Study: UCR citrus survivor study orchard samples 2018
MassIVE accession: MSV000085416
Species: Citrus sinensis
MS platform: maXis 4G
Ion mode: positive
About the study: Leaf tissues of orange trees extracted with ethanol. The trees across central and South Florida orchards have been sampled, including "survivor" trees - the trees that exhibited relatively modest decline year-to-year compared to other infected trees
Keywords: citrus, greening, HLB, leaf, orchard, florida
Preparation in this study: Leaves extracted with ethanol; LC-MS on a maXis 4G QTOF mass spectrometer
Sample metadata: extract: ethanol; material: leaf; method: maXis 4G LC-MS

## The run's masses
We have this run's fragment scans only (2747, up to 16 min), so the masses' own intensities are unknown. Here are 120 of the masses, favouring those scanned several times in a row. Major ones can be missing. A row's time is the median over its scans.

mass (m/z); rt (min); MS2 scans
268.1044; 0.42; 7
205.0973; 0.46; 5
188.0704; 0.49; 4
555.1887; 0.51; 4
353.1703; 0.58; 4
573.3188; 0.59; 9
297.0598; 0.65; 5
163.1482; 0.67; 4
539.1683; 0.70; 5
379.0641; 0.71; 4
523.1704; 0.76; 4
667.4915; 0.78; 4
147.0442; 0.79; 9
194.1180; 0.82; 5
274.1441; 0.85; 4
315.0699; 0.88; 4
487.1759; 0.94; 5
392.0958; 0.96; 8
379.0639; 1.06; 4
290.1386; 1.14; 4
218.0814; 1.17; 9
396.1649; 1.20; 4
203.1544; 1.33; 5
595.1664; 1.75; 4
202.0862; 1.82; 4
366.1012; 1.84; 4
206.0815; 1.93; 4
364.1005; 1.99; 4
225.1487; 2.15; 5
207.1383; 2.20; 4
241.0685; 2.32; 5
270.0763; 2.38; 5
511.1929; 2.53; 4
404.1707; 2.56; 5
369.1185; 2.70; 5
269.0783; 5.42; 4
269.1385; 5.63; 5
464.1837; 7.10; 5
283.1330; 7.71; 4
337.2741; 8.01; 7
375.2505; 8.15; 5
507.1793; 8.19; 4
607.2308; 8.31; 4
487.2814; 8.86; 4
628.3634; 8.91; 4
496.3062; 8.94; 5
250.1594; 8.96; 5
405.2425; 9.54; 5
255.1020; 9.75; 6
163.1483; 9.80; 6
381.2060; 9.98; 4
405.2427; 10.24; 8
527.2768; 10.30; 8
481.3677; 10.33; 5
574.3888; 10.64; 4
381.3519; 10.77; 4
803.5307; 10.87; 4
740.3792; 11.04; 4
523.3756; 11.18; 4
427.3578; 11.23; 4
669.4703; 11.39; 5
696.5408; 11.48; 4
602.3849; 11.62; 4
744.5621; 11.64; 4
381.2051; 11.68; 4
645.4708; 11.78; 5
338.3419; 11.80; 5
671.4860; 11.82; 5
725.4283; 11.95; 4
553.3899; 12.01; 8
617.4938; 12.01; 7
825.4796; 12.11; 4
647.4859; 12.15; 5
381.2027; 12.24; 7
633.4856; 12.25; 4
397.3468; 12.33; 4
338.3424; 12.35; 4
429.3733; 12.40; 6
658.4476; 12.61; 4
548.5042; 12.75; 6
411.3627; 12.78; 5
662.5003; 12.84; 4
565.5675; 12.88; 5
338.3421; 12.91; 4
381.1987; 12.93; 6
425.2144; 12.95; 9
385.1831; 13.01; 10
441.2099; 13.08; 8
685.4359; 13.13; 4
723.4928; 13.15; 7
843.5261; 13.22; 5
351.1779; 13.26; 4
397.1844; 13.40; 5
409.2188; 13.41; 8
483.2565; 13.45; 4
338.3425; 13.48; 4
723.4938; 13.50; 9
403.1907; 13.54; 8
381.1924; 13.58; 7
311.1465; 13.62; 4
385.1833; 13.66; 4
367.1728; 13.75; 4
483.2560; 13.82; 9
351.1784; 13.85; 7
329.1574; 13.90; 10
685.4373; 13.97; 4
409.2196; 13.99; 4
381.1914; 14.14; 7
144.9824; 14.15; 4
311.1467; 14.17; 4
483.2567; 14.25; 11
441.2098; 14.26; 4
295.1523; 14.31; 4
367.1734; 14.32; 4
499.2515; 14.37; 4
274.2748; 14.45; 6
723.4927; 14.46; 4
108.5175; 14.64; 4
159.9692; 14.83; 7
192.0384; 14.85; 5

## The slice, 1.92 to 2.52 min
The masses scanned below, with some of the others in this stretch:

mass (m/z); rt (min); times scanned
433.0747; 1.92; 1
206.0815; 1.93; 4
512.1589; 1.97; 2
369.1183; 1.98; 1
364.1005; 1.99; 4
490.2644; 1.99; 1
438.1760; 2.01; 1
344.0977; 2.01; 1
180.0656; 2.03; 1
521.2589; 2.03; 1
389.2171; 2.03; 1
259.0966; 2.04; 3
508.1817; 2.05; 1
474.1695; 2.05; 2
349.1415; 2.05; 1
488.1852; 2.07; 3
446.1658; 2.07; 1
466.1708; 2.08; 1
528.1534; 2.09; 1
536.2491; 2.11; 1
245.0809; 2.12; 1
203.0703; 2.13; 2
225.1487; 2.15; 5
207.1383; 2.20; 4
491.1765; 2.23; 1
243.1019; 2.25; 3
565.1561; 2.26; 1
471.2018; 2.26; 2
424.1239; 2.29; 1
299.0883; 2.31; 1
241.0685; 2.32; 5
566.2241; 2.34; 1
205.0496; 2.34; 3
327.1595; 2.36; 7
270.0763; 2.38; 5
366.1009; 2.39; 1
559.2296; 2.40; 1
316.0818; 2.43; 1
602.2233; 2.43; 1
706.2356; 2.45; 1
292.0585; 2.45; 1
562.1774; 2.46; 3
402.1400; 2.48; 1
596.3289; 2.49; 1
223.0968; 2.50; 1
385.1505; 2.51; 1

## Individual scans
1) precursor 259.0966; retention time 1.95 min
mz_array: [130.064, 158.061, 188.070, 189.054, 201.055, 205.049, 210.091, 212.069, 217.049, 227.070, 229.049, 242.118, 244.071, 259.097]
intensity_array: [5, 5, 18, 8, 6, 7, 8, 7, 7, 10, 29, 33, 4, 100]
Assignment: Ion C15H15O4+, likely [M+H]+ of C15H14O4; structure open.

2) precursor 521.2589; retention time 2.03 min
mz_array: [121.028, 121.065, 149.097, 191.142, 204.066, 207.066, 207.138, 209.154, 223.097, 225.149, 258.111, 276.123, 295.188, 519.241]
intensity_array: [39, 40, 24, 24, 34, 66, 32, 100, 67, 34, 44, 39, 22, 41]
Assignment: Ion C24H41O12+, likely [M+H]+ of C24H40O12; structure open. Estimated probability 0.92.
Annotated peaks:
225.149 C13H21O3+
223.097 C12H15O4+
209.154 C13H21O2+
207.138 C13H19O2+
207.066 C11H11O4+
191.142 C13H19O+
149.097 C10H13O+
121.065 C8H9O+
121.028 C7H5O2+

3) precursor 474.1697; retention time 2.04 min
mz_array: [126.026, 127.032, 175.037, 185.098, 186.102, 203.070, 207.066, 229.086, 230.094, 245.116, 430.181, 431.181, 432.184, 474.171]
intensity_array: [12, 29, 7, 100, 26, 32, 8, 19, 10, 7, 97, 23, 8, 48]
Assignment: Neutral losses: CO2 to 430.181. Candidate ion formulas, none certain: C23H28N3O6S+, score 0.20.

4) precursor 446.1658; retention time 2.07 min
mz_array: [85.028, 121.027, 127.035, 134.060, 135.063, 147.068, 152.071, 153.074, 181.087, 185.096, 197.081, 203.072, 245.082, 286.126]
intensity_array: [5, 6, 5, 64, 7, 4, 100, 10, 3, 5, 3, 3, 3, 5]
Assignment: Ion C19H28NO11+, likely [M+H]+ of C19H27NO11; structure open. Estimated probability 0.92.
Annotated peaks:
185.096 C13H13O+
152.071 C8H10NO2+
134.060 C8H8NO+
85.028 C4H5O2+
Candidates for C19H27NO11 [M+H]+, with the chance of each:
0.07 Lucuminamide, NC(=O)C(OC1OC(COC2OCC(O)C(O)C2O)C(O)C(O)C1O)c1ccccc1
0.05 CNc1ccccc1C(=O)OC1OC(COC2OCC(O)C(O)C2O)C(O)C(O)C1O (in silico)
0.03 CNc1ccccc1C(=O)OC1OC(COC2OCC(O)(CO)C2O)C(O)C(O)C1O (in silico)
0.85 none of these

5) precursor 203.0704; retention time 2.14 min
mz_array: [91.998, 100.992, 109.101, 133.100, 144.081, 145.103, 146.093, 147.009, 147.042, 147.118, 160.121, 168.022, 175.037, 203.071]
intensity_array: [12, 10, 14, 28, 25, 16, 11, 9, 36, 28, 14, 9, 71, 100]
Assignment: Ion formula probably C12H11O3+.

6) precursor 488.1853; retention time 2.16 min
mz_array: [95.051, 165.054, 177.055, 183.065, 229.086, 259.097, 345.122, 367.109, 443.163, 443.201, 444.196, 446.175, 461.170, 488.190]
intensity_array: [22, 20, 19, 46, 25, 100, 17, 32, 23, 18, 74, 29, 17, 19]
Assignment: Neutral losses: C2H2O to 446.175, CO2 to 444.196, CH3NO to 443.163.

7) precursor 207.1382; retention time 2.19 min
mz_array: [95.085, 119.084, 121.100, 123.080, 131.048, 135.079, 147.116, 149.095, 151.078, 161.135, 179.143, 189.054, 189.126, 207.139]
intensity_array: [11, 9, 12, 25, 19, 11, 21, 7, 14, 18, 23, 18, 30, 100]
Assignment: Neutral losses: H2O to 189.126, CO to 179.143, C2H4O2 to 147.116. Candidate ion formulas, none certain: C13H19O2+, score 0.81. If C13H19O2+: fragments: 189.126 C13H17O+, 179.143 C12H19O+, 147.116 C11H15+, 135.079 C9H11O+, 123.080 C8H11O+, 95.085 C7H11+.

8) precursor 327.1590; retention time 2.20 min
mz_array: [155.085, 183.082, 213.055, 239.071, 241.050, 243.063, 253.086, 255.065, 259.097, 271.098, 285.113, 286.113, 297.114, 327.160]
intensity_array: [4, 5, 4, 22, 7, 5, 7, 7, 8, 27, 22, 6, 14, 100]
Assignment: Ion C20H23O4+, likely [M+H]+ of C20H22O4; structure open. Estimated probability 0.96.
Annotated peaks:
327.160 C20H23O4+ (precursor)
285.113 C17H17O4+
259.097 C15H15O4+
255.065 C15H11O4+
253.086 C16H13O3+
241.050 C14H9O4+
239.071 C15H11O3+
213.055 C13H9O3+
155.085 C12H11+
Candidates for C20H22O4 [M+H]+, with the chance of each:
0.29 Dentatin, C=CC(C)(C)c1c2c(c(OC)c3ccc(=O)oc13)C=CC(C)(C)O2
0.17 C=CC(C)(C)c1c(OC)c2c(c3ccc(=O)oc13)OC(C)(C)C=C2
0.54 none of these

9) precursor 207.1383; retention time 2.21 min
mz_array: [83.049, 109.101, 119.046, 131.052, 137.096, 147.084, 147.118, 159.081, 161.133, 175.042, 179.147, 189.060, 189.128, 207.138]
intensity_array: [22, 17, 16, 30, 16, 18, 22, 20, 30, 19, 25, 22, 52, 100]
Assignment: Ion formula C13H19O2+; adduct and structure open.

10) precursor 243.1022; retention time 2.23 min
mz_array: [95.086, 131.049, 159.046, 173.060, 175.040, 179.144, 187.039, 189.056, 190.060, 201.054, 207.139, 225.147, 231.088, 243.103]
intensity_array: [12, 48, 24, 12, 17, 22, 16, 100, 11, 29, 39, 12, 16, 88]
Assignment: Ion formula C15H15O3+; adduct and structure open. A better scan would help confirm this.

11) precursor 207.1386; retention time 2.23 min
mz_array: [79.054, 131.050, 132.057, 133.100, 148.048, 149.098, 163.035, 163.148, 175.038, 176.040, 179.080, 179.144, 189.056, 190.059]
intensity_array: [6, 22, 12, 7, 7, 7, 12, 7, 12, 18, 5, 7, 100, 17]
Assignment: Ion formula probably C13H19O2+. Much of the strong signal is not assigned to this ion.

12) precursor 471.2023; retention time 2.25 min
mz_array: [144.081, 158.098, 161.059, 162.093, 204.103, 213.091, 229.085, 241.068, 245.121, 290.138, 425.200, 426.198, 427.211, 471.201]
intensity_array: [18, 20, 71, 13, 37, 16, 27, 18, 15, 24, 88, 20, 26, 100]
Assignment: Ion formula C26H31O8+; adduct and structure open.

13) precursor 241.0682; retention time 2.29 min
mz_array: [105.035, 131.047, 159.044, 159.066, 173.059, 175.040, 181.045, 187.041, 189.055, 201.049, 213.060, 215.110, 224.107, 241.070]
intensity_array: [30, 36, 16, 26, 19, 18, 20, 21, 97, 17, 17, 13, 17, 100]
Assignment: Ion formula probably C9H14NaO6+. A better scan would help confirm this. Much of the strong signal is not assigned to this ion.

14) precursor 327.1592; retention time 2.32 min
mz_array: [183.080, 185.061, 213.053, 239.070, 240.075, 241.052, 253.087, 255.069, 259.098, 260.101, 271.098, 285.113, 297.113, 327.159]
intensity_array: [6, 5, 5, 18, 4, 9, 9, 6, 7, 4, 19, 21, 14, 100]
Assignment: Ion formula C20H23O4+; adduct and structure open. A better scan would help confirm this.

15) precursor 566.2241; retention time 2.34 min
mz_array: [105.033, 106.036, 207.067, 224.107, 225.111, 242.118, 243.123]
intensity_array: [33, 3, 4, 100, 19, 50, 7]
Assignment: Ion formula C27H36NO12+; adduct and structure open. Estimated probability 0.92.
Annotated peaks:
242.118 C15H16NO2+
224.107 C15H14NO+
105.033 C7H5O+

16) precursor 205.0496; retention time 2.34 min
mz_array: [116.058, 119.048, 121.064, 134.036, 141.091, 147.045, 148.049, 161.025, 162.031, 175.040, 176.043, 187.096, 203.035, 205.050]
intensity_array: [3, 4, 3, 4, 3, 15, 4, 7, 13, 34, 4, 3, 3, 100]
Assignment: Ion C11H9O4+, likely [M+H]+ of C11H8O4; structure open. Estimated probability 0.84.
Annotated peaks:
205.050 C11H9O4+ (precursor)
175.040 C10H7O3+
162.031 C9H6O3+•
147.045 C9H7O2+
134.036 C8H6O2+•
121.064 C8H9O+
119.048 C8H7O+

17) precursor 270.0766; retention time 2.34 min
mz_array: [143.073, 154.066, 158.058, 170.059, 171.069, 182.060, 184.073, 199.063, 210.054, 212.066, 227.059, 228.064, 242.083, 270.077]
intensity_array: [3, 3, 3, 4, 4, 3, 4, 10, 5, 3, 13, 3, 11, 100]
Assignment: Neutral losses: C2H4O2 to 210.054. Small ions: 154.066 C11H8N+.

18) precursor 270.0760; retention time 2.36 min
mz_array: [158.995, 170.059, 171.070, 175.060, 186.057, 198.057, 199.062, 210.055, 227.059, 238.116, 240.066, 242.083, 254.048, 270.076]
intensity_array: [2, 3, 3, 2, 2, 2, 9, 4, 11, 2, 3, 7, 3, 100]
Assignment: Ion formula probably C15H12NO4+. A better scan would help confirm this.

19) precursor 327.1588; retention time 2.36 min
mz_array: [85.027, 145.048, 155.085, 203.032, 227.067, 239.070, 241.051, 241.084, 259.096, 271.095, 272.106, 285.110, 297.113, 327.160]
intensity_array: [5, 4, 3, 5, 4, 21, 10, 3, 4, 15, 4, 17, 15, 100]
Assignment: Ion formula C20H23O4+; adduct and structure open. A better scan would help confirm this.

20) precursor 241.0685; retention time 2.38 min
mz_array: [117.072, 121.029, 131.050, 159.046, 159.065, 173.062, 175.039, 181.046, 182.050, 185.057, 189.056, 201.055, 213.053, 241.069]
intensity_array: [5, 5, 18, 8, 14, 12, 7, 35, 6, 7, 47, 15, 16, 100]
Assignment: Ion formula probably C9H14NaO6+. A better scan would help confirm this.

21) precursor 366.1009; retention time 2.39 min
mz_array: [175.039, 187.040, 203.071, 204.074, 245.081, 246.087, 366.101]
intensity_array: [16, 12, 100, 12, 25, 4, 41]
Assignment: Ion formula C17H20NO6S+; adduct and structure open. Estimated probability 0.98.
Annotated peaks:
366.101 C17H20NO6S+ (precursor)
245.081 C14H13O4+
203.071 C12H11O3+
175.039 C10H7O3+

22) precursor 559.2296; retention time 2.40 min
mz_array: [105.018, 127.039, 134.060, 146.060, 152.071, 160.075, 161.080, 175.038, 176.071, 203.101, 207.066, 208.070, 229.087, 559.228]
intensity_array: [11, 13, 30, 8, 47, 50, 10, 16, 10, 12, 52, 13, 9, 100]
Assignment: Ion C28H35N2O10+, likely [M+H]+ of C28H34N2O10; structure open. A better scan would help confirm this. Estimated probability 0.75.
Annotated peaks:
559.228 C28H35N2O10+ (precursor)
229.087 C14H13O3+
176.071 C10H10NO2+
175.038 C10H7O3+
160.075 C10H10NO+
152.071 C8H10NO2+
146.060 C9H8NO+
134.060 C8H8NO+
127.039 C6H7O3+
105.018 C3H5O4+
Candidates for C28H34N2O10 [M+H]+, with the chance of each:
0.12 CNCCc1c[nH]c2ccc(OC3OC(COC(=O)C=Cc4cc(OC)c(O)c(OC)c4)C(O)C(O)C3O)cc12 (in silico)
0.88 none of these

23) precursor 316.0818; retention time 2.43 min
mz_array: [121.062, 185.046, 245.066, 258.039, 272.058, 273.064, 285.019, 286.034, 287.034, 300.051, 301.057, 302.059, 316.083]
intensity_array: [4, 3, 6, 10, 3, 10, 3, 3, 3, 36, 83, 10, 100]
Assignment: Ion C16H14NO6+, likely [M+H]+ of C16H13NO6; structure open. Estimated probability 0.79.
Annotated peaks:
316.083 C16H14NO6+ (precursor)
301.057 C15H11NO6+•
300.051 C15H10NO6+
273.064 C14H11NO5+•
258.039 C13H8NO5+

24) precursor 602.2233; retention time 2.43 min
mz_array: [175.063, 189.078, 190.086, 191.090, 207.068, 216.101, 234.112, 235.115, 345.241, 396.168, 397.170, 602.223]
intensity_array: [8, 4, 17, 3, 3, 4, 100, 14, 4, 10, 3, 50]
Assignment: Ion formula probably C30H36NO12+. Estimated probability 0.65.
Annotated peaks:
602.223 C30H36NO12+ (precursor)
234.112 C13H16NO3+
216.101 C13H14NO2+
190.086 C11H12NO2+

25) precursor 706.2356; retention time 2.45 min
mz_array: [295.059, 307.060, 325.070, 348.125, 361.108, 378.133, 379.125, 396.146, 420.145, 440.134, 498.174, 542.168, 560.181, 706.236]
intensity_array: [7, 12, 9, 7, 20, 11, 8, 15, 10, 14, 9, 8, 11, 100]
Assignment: Candidate ion formulas, none certain: C33H40NO16+, score 0.81. If C33H40NO16+: peaks explained: 542.168 C20H32NO16+, 498.174 C26H28NO9+, 440.134 C23H22NO8+, 420.145 C24H22NO6+, 396.146 C22H22NO6+, 379.125 C15H23O11+, 378.133 C22H20NO5+, 361.108 C22H17O5+, 325.070 C18H13O6+, 307.060 C18H11O5+, 295.059 C17H11O5+.

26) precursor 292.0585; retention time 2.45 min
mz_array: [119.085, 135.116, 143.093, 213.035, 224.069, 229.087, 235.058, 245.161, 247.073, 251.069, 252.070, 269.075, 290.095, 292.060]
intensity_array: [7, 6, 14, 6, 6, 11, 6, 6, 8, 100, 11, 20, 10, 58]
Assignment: Unknown.

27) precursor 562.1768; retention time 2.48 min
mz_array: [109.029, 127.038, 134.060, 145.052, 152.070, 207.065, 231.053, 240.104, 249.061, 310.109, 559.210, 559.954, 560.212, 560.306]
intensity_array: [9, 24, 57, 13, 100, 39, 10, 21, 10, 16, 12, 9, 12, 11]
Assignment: Ion formula C23H32NO15+; adduct and structure open. Estimated probability 0.99.
Annotated peaks:
249.061 C9H13O8+
231.053 C12H9NO4+•
207.065 C11H11O4+
152.070 C8H10NO2+
127.038 C6H7O3+
109.029 C6H5O2+

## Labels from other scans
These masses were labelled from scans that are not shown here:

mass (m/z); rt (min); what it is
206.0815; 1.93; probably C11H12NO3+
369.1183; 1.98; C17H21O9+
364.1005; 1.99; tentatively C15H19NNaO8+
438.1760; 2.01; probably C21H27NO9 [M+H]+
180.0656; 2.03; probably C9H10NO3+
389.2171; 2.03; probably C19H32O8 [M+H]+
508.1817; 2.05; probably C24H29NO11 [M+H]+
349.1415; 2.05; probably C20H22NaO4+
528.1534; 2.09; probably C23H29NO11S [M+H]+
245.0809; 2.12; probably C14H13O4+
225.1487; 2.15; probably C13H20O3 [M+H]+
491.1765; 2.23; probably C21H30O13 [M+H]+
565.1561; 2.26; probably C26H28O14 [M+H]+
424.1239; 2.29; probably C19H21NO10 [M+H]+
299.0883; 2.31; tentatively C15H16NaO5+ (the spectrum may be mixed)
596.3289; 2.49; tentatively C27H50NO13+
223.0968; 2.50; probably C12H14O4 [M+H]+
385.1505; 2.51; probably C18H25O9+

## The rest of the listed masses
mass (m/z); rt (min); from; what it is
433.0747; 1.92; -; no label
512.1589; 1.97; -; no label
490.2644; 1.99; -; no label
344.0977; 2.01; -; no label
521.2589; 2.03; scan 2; probably C24H40O12 [M+H]+
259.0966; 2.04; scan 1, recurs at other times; probably C15H14O4 [M+H]+ (perhaps background, or a peak's tail)
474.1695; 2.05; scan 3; no label
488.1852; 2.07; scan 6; no label
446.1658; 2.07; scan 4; probably C19H27NO11 [M+H]+
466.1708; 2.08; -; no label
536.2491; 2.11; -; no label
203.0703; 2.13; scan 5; tentatively C12H11O3+
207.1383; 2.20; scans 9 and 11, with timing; probably [M+H-H2O]+ of the molecule that gives 225.1487 (C13H20O3)
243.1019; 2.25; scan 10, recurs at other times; probably C15H15O3+ (perhaps background, or a peak's tail)
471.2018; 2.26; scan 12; probably C26H31O8+
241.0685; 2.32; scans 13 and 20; tentatively C9H14NaO6+ (the spectrum may be mixed)
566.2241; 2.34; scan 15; C27H36NO12+
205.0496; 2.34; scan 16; probably C11H8O4 [M+H]+
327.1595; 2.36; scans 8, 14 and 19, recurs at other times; probably C20H22O4 [M+H]+ (perhaps background, or a peak's tail)
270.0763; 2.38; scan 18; tentatively C15H12NO4+
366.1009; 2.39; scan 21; C17H20NO6S+
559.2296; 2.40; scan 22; probably C28H34N2O10 [M+H]+
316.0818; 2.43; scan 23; probably C16H13NO6 [M+H]+
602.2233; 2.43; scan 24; tentatively C30H36NO12+
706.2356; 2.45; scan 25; no label
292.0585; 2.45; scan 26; no label
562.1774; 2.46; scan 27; C23H32NO15+
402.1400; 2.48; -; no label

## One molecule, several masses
- At 2.15 min, 2 masses probably come from one molecule, C13H20O3: 225.1487 [M+H]+ and 207.1383 [M+H-H2O]+.